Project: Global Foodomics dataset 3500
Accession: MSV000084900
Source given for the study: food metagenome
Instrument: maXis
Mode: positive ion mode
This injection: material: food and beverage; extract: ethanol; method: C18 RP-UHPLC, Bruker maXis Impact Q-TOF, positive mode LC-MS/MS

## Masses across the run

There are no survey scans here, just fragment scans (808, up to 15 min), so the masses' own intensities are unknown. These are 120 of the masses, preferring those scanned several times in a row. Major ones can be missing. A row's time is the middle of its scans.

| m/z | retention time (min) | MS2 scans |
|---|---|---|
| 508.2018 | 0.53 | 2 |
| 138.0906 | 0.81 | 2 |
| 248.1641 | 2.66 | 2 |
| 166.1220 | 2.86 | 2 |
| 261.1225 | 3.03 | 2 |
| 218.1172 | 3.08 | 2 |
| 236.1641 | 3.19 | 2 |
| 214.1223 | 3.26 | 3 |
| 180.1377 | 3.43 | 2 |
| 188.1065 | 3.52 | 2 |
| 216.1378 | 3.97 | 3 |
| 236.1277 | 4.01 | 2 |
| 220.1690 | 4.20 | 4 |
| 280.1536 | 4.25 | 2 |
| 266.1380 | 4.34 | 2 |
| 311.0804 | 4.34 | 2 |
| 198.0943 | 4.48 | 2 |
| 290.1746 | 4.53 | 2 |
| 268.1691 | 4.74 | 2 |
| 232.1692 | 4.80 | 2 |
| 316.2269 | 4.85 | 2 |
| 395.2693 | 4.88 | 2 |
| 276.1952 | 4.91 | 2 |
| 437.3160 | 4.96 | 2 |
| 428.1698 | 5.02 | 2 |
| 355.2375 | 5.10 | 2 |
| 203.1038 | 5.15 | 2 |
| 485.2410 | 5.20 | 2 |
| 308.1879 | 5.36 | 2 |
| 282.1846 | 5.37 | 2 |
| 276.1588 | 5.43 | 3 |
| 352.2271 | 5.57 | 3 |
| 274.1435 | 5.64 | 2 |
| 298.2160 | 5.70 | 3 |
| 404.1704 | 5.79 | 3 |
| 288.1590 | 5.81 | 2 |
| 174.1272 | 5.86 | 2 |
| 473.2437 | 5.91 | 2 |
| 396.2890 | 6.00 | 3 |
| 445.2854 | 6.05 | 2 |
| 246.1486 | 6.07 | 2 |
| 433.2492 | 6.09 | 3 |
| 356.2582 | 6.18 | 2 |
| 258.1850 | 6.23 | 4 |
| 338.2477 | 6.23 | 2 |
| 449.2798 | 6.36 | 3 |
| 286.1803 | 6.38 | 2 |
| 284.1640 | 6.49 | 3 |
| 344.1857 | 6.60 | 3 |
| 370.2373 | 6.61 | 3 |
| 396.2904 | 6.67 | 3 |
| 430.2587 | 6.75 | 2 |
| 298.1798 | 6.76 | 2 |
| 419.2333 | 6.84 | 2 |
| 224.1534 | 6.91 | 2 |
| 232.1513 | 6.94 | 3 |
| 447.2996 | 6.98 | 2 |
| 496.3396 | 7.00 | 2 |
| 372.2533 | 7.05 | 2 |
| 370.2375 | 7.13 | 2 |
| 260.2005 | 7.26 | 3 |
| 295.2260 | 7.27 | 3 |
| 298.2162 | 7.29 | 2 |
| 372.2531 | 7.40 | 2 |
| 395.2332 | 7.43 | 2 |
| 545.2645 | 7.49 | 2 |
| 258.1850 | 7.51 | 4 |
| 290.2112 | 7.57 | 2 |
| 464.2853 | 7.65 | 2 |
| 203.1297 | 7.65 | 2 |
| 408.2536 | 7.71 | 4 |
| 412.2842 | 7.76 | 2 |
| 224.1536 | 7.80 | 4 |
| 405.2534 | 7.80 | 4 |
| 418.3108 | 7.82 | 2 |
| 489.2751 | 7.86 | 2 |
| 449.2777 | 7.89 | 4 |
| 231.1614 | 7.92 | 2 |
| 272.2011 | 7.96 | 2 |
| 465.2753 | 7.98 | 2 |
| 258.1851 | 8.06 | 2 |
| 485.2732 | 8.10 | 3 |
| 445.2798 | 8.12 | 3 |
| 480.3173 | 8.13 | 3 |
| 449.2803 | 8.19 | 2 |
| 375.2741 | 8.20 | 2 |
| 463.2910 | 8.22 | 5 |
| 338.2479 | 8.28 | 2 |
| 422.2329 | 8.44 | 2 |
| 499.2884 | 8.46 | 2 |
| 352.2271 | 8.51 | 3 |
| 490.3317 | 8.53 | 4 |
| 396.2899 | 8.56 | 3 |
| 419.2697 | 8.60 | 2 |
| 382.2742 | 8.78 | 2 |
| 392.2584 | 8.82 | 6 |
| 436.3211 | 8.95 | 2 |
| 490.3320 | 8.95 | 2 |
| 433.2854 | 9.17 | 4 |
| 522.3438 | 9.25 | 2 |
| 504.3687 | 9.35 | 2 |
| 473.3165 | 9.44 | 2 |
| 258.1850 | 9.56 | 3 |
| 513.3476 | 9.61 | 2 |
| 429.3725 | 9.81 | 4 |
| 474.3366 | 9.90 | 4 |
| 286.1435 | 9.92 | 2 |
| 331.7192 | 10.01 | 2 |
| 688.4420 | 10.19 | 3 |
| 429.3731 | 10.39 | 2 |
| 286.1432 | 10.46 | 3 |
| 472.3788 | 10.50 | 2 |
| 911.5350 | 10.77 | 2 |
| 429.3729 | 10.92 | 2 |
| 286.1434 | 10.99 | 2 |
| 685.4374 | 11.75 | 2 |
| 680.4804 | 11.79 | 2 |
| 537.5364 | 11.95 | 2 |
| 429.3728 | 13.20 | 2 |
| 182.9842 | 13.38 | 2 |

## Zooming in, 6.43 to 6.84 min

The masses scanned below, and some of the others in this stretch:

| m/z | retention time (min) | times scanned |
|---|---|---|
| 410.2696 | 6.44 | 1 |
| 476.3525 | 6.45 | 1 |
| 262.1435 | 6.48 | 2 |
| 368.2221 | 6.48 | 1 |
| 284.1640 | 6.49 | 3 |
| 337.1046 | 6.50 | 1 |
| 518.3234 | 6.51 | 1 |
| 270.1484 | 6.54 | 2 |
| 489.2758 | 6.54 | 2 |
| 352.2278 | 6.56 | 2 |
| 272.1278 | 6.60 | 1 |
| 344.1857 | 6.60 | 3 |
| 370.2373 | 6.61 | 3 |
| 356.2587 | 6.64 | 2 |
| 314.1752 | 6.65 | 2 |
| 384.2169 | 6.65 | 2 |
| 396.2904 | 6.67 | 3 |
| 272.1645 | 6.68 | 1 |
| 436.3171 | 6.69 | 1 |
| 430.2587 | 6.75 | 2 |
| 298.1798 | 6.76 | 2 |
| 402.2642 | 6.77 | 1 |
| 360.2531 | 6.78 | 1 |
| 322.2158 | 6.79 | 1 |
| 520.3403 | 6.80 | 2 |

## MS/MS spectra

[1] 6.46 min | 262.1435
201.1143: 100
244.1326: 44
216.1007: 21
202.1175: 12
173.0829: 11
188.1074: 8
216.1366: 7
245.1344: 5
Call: C15H20NO3+; most likely C15H19NO3 as [M+H]+. No structure assigned.
Assigned peaks:
- 188.1074 = C12H14NO+ loss of C3H6O2
- 216.1007 = C13H14NO2+ loss of C2H6O
- 216.1366 = C14H18NO+ loss of CH2O2
- 244.1326 = C15H18NO2+ loss of H2O
Possible structures for C15H19NO3 [M+H]+ (probability):
- CCN(CC)c1ccc2c(C)c(CO)c(=O)oc2c1, p=22%
- not listed, p=78%

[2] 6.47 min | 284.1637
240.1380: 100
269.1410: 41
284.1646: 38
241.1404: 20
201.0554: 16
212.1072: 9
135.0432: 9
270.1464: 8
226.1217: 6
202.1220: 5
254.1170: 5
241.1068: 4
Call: Best ion formula, uncertain: C18H22NO2+.
Assigned peaks:
- 135.0432 = C8H7O2+
- 212.1072 = C14H14NO+ loss of C4H8O
- 226.1217 = C15H16NO+ loss of C3H6O
- 240.1380 = C16H18NO+ loss of C2H4O
- 254.1170 = C16H16NO2+ loss of C2H6
- 284.1646 = C18H22NO2+ (precursor)

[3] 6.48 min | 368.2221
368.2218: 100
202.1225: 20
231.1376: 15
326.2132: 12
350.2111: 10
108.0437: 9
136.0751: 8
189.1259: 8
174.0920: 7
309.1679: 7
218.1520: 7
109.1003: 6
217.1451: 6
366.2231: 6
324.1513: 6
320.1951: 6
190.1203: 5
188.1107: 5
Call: Best ion formula, uncertain: C23H30NO3+.
Assigned peaks:
- 108.0437 = C6H6NO+
- 109.1003 = C8H13+
- 136.0751 = C8H10NO+
- 174.0920 = C11H12NO+
- 189.1259 = C13H17O+
- 190.1203 = C12H16NO+
- 218.1520 = C14H20NO+
- 231.1376 = C15H19O2+
- 350.2111 = C23H28NO2+ loss of H2O
- 368.2218 = C23H30NO3+ (precursor)

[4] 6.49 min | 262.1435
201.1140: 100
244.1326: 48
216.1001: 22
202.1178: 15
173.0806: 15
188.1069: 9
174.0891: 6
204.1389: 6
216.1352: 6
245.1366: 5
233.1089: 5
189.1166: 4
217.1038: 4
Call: C15H20NO3+; most likely C15H19NO3 as [M+H]+. No structure assigned.
Assigned peaks:
- 174.0891 = C11H12NO+ loss of C4H8O2
- 188.1069 = C12H14NO+ loss of C3H6O2
- 204.1389 = C13H18NO+ loss of C2H2O2
- 216.1001 = C13H14NO2+ loss of C2H6O
- 244.1326 = C15H18NO2+ loss of H2O
Possible structures for C15H19NO3 [M+H]+ (probability):
- CCN(CC)c1ccc2c(C)c(CO)c(=O)oc2c1, p=22%
- not listed, p=78%

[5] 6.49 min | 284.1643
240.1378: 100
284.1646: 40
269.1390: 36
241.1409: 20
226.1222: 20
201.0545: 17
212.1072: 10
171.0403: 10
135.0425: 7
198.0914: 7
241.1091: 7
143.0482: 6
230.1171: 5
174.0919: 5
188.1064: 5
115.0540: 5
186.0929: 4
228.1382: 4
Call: Best ion formula, uncertain: C18H22NO2+.
Assigned peaks:
- 115.0540 = C9H7+
- 135.0425 = C8H7O2+
- 143.0482 = C10H7O+
- 174.0919 = C11H12NO+
- 188.1064 = C12H14NO+ loss of C6H8O
- 198.0914 = C13H12NO+ loss of C5H10O
- 212.1072 = C14H14NO+ loss of C4H8O
- 226.1222 = C15H16NO+ loss of C3H6O
- 228.1382 = C15H18NO+ loss of C3H4O
- 230.1171 = C14H16NO2+ loss of C4H6
- 240.1378 = C16H18NO+ loss of C2H4O
- 284.1646 = C18H22NO2+ (precursor)

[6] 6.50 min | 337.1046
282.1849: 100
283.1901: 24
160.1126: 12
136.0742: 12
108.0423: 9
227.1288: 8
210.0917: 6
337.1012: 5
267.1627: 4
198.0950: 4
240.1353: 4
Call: The ion is C18H18NaO5+. Another ion of the same compound would help confirm this. Some main peaks are unassigned, so the spectrum may be mixed.

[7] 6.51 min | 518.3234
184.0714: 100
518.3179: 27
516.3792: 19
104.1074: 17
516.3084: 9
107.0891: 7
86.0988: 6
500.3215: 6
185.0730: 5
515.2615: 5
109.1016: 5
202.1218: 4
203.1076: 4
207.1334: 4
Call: LPC 18:3, C26H48NO7P, [M+H]+; lysophosphatidylcholine by its class-specific fragments.
Assigned peaks:
- 104.1074 = C5H14NO+
- 109.1016 = C8H13+
- 184.0714 = C5H15NO4P+
- 518.3179 = C26H49NO7P+ (precursor)

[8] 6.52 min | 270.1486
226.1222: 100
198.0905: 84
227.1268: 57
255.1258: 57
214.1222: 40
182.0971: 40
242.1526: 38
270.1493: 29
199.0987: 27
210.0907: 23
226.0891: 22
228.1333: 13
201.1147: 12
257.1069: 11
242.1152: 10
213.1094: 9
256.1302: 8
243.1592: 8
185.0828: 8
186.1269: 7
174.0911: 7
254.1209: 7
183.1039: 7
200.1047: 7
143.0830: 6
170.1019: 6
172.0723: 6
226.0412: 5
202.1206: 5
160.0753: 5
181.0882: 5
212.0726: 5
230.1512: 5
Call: C17H20NO2+; most likely C17H19NO2 as [M+H]+. No structure assigned.
Assigned peaks:
- 160.0753 = C10H10NO+
- 174.0911 = C11H12NO+ loss of C6H8O
- 182.0971 = C13H12N+ loss of C4H8O2
- 186.1269 = C13H16N+ loss of C4H4O2
- 198.0905 = C13H12NO+ loss of C4H8O
- 210.0907 = C14H12NO+ loss of C3H8O
- 214.1222 = C14H16NO+ loss of C3H4O
- 226.1222 = C15H16NO+ loss of C2H4O
- 242.1152 = C15H16NO2+ loss of C2H4
- 242.1526 = C16H20NO+ loss of CO
- 270.1493 = C17H20NO2+ (precursor)
Possible structures for C17H19NO2 [M+H]+ (probability):
- Cc1c(C)c2cc3c4c(c2oc1=O)CCCN4CCC3, p=8%
- CCc1cc(=O)oc2c3c4c(cc12)CCCN4CCC3, p=4%
- not listed, p=88%

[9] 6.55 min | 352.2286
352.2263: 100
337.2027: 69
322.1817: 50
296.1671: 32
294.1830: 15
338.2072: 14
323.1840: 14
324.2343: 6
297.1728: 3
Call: C23H30NO2+; most likely C23H29NO2 as [M+H]+. No structure assigned.

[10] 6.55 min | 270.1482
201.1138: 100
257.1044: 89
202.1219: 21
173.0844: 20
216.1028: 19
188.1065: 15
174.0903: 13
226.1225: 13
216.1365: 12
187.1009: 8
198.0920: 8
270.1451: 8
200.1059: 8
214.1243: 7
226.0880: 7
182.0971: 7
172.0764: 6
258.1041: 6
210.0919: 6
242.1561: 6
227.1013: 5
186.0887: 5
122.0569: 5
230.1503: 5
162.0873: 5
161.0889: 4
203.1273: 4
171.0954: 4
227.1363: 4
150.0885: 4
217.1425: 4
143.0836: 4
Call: C17H20NO2+; most likely C17H19NO2 as [M+H]+. No structure assigned.
Assigned peaks:
- 143.0836 = C11H11+
- 172.0764 = C11H10NO+ loss of C6H10O
- 174.0903 = C11H12NO+ loss of C6H8O
- 182.0971 = C13H12N+ loss of C4H8O2
- 188.1065 = C12H14NO+ loss of C5H6O
- 198.0920 = C13H12NO+ loss of C4H8O
- 200.1059 = C13H14NO+ loss of C4H6O
- 210.0919 = C14H12NO+ loss of C3H8O
- 216.1028 = C13H14NO2+ loss of C4H6
- 216.1365 = C14H18NO+ loss of C3H2O
- 226.1225 = C15H16NO+ loss of C2H4O
- 270.1451 = C17H20NO2+ (precursor)
Possible structures for C17H20NO2 [M]+ (probability):
- OCC#CC[N+]1(CC#Cc2ccccc2)CCOCC1, p=15%
- not listed, p=85%

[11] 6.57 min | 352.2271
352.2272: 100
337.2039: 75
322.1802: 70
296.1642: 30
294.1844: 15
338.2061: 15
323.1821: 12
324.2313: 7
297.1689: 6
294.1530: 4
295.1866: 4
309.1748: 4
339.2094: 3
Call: C23H30NO2+; most likely C23H29NO2 as [M+H]+. No structure assigned.
Assigned peaks:
- 294.1844 = C20H24NO+ loss of C3H6O
- 296.1642 = C19H22NO2+ loss of C4H8
- 322.1802 = C21H24NO2+ loss of C2H6
- 324.2313 = C22H30NO+ loss of CO
- 352.2272 = C23H30NO2+ (precursor)

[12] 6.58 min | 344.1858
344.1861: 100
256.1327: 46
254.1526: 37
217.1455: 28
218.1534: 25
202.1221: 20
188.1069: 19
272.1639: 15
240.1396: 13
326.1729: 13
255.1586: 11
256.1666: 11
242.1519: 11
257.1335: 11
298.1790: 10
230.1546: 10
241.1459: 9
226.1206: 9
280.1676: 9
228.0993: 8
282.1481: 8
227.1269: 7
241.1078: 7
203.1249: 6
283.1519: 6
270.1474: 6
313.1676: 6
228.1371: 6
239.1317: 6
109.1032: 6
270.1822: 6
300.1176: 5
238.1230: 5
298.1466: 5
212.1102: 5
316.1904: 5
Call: The ion is C20H26NO4+.
Assigned peaks:
- 188.1069 = C12H14NO+
- 218.1534 = C14H20NO+
- 226.1206 = C15H16NO+
- 227.1269 = C12H19O4+
- 228.0993 = C14H14NO2+
- 228.1371 = C15H18NO+
- 230.1546 = C15H20NO+
- 238.1230 = C16H16NO+
- 242.1519 = C16H20NO+
- 254.1526 = C17H20NO+ loss of C3H6O3
- 256.1327 = C16H18NO2+ loss of C4H8O2
- 256.1666 = C17H22NO+ loss of C3H4O3
- 270.1474 = C17H20NO2+ loss of C3H6O2
- 270.1822 = C18H24NO+ loss of C2H2O3
- 272.1639 = C17H22NO2+ loss of C3H4O2
- 280.1676 = C19H22NO+ loss of CH2O2 + H2O
- 282.1481 = C18H20NO2+ loss of C2H6O2
- 298.1790 = C19H24NO2+ loss of CH2O2
- 316.1904 = C19H26NO3+ loss of CO
- 326.1729 = C20H24NO3+ loss of H2O
- 344.1861 = C20H26NO4+ (precursor)

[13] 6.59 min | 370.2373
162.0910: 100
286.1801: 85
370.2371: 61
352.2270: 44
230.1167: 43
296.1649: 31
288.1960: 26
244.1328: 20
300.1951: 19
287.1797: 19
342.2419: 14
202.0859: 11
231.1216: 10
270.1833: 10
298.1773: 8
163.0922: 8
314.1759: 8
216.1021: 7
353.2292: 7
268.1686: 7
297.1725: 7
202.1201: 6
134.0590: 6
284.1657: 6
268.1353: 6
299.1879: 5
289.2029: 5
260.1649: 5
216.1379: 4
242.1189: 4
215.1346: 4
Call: The ion is C23H32NO3+.
Assigned peaks:
- 134.0590 = C8H8NO+
- 162.0910 = C10H12NO+
- 202.0859 = C12H12NO2+
- 216.1021 = C13H14NO2+
- 216.1379 = C14H18NO+
- 230.1167 = C14H16NO2+
- 244.1328 = C15H18NO2+
- 260.1649 = C16H22NO2+
- 268.1686 = C18H22NO+
- 270.1833 = C18H24NO+
- 284.1657 = C18H22NO2+ loss of C5H10O
- 286.1801 = C18H24NO2+ loss of C5H8O
- 287.1797 = C22H23+
- 288.1960 = C18H26NO2+ loss of C5H6O
- 296.1649 = C19H22NO2+ loss of C4H10O
- 298.1773 = C19H24NO2+ loss of C4H8O
- 300.1951 = C19H26NO2+ loss of C4H6O
- 314.1759 = C19H24NO3+ loss of C4H8
- 342.2419 = C22H32NO2+ loss of CO
- 352.2270 = C23H30NO2+ loss of H2O
- 370.2371 = C23H32NO3+ (precursor)

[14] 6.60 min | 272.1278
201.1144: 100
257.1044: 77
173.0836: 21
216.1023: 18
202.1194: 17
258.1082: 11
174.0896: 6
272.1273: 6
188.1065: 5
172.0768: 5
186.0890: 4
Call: C16H18NO3+; most likely C16H17NO3 as [M+H]+. No structure assigned.
Assigned peaks:
- 186.0890 = C12H12NO+ loss of C4H6O2
- 188.1065 = C12H14NO+ loss of C4H4O2
- 216.1023 = C13H14NO2+ loss of C3H4O
- 272.1273 = C16H18NO3+ (precursor)

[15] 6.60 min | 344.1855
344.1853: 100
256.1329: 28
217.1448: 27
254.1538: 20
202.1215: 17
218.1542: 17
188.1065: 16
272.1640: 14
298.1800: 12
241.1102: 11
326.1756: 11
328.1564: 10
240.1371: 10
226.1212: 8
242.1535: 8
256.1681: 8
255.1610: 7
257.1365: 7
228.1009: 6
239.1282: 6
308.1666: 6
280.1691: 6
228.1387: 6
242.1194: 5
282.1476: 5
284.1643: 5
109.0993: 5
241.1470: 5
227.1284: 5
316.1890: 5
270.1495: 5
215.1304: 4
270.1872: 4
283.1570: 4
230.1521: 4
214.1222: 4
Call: The ion is C20H26NO4+.
Assigned peaks:
- 109.0993 = C8H13+
- 188.1065 = C12H14NO+
- 214.1222 = C14H16NO+
- 218.1542 = C14H20NO+
- 226.1212 = C15H16NO+
- 227.1284 = C12H19O4+
- 228.1009 = C14H14NO2+
- 228.1387 = C15H18NO+
- 230.1521 = C15H20NO+
- 239.1282 = C13H19O4+
- 240.1371 = C16H18NO+
- 242.1535 = C16H20NO+
- 254.1538 = C17H20NO+ loss of C3H6O3
- 256.1329 = C16H18NO2+ loss of C4H8O2
- 256.1681 = C17H22NO+ loss of C3H4O3
- 270.1495 = C17H20NO2+ loss of C3H6O2
- 272.1640 = C17H22NO2+ loss of C3H4O2
- 280.1691 = C19H22NO+ loss of CH2O2 + H2O
- 282.1476 = C18H20NO2+ loss of C2H6O2
- 284.1643 = C18H22NO2+ loss of C2H4O2
- 298.1800 = C19H24NO2+ loss of CH2O2
- 316.1890 = C19H26NO3+ loss of CO
- 326.1756 = C20H24NO3+ loss of H2O
- 344.1853 = C20H26NO4+ (precursor)

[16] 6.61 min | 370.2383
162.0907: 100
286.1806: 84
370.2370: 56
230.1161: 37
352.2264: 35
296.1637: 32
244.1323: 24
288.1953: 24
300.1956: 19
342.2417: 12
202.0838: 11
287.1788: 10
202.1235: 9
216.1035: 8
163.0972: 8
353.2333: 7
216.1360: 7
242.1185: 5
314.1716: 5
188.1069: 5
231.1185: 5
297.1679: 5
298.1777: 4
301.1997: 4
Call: The ion is C23H32NO3+.
Assigned peaks:
- 162.0907 = C10H12NO+
- 188.1069 = C12H14NO+
- 202.0838 = C12H12NO2+
- 216.1360 = C14H18NO+
- 230.1161 = C14H16NO2+
- 242.1185 = C15H16NO2+
- 244.1323 = C15H18NO2+
- 286.1806 = C18H24NO2+ loss of C5H8O
- 287.1788 = C22H23+
- 288.1953 = C18H26NO2+ loss of C5H6O
- 296.1637 = C19H22NO2+ loss of C4H10O
- 298.1777 = C19H24NO2+ loss of C4H8O
- 300.1956 = C19H26NO2+ loss of C4H6O
- 314.1716 = C19H24NO3+ loss of C4H8
- 342.2417 = C22H32NO2+ loss of CO
- 352.2264 = C23H30NO2+ loss of H2O
- 370.2370 = C23H32NO3+ (precursor)

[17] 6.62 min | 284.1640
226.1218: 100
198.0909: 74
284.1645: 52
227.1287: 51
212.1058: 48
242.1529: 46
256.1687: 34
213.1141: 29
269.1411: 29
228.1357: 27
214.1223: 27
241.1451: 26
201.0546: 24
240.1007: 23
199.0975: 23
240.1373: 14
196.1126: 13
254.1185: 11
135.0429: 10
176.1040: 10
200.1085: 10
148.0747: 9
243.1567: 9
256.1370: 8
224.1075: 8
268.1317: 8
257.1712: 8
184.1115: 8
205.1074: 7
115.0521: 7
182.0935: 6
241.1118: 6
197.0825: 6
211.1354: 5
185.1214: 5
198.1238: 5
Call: The ion is C18H22NO2+.
Assigned peaks:
- 135.0429 = C8H7O2+
- 148.0747 = C9H10NO+
- 184.1115 = C13H14N+
- 196.1126 = C14H14N+ loss of C4H8O2
- 198.0909 = C13H12NO+ loss of C5H10O
- 212.1058 = C14H14NO+ loss of C4H8O
- 214.1223 = C14H16NO+ loss of C4H6O
- 224.1075 = C15H14NO+ loss of C3H8O
- 226.1218 = C15H16NO+ loss of C3H6O
- 228.1357 = C15H18NO+ loss of C3H4O
- 240.1007 = C15H14NO2+ loss of C3H8
- 240.1373 = C16H18NO+ loss of C2H4O
- 242.1529 = C16H20NO+ loss of C2H2O
- 254.1185 = C16H16NO2+ loss of C2H6
- 256.1687 = C17H22NO+ loss of CO
- 268.1317 = C17H18NO2+ loss of CH4
- 284.1645 = C18H22NO2+ (precursor)

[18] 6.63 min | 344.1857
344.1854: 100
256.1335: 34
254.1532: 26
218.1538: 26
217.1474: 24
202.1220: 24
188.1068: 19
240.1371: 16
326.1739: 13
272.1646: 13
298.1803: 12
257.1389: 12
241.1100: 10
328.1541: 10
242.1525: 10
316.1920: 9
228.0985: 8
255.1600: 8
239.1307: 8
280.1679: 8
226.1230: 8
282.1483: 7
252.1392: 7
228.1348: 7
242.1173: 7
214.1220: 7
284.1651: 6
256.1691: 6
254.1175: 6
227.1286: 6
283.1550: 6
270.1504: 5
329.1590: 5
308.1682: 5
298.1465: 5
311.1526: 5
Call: The ion is C20H26NO4+.
Assigned peaks:
- 188.1068 = C12H14NO+
- 214.1220 = C14H16NO+
- 218.1538 = C14H20NO+
- 226.1230 = C15H16NO+
- 227.1286 = C12H19O4+
- 240.1371 = C16H18NO+
- 242.1173 = C15H16NO2+
- 242.1525 = C16H20NO+
- 252.1392 = C17H18NO+ loss of C3H8O3
- 254.1175 = C16H16NO2+ loss of C4H10O2
- 254.1532 = C17H20NO+ loss of C3H6O3
- 256.1335 = C16H18NO2+ loss of C4H8O2
- 256.1691 = C17H22NO+ loss of C3H4O3
- 272.1646 = C17H22NO2+ loss of C3H4O2
- 280.1679 = C19H22NO+ loss of CH2O2 + H2O
- 282.1483 = C18H20NO2+ loss of C2H6O2
- 284.1651 = C18H22NO2+ loss of C2H4O2
- 298.1803 = C19H24NO2+ loss of CH2O2
- 316.1920 = C19H26NO3+ loss of CO
- 326.1739 = C20H24NO3+ loss of H2O
- 328.1541 = C19H22NO4+ loss of CH4
- 344.1854 = C20H26NO4+ (precursor)

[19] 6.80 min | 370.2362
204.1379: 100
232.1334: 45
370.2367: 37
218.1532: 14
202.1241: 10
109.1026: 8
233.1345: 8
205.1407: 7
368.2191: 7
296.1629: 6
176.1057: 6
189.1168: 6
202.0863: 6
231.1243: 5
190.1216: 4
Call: Best ion formula, uncertain: C23H32NO3+.
Assigned peaks:
- 176.1057 = C11H14NO+
- 190.1216 = C12H16NO+
- 202.0863 = C12H12NO2+
- 204.1379 = C13H18NO+
- 218.1532 = C14H20NO+
- 232.1334 = C14H18NO2+
- 296.1629 = C19H22NO2+ loss of C4H10O
- 370.2367 = C23H32NO3+ (precursor)

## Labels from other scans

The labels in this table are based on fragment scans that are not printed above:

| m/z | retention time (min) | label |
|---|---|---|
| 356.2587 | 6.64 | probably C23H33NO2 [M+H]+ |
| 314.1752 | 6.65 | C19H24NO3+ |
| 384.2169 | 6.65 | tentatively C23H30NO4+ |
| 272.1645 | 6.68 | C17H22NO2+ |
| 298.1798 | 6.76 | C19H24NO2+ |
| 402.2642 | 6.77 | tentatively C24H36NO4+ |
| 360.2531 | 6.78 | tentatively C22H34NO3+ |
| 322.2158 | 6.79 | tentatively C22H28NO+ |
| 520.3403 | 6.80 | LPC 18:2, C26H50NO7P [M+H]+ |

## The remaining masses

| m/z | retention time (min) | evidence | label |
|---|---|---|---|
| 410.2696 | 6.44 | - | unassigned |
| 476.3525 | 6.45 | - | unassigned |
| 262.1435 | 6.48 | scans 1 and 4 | probably C15H19NO3 [M+H]+ |
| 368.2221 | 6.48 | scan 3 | tentatively C23H30NO3+ |
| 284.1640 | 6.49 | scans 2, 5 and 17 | tentatively C18H22NO2+ |
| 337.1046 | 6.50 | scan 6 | probably C18H18NaO5+ (the spectrum may be mixed) |
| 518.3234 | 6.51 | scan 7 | LPC 18:3, C26H48NO7P [M+H]+ |
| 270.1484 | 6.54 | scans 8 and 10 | probably C17H19NO2 [M+H]+ |
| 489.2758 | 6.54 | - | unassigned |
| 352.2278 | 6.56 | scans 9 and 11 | probably C23H29NO2 [M+H]+ |
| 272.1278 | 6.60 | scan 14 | probably C16H17NO3 [M+H]+ |
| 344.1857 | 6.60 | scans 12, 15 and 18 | C20H26NO4+ |
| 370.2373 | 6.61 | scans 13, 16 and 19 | C23H32NO3+ |
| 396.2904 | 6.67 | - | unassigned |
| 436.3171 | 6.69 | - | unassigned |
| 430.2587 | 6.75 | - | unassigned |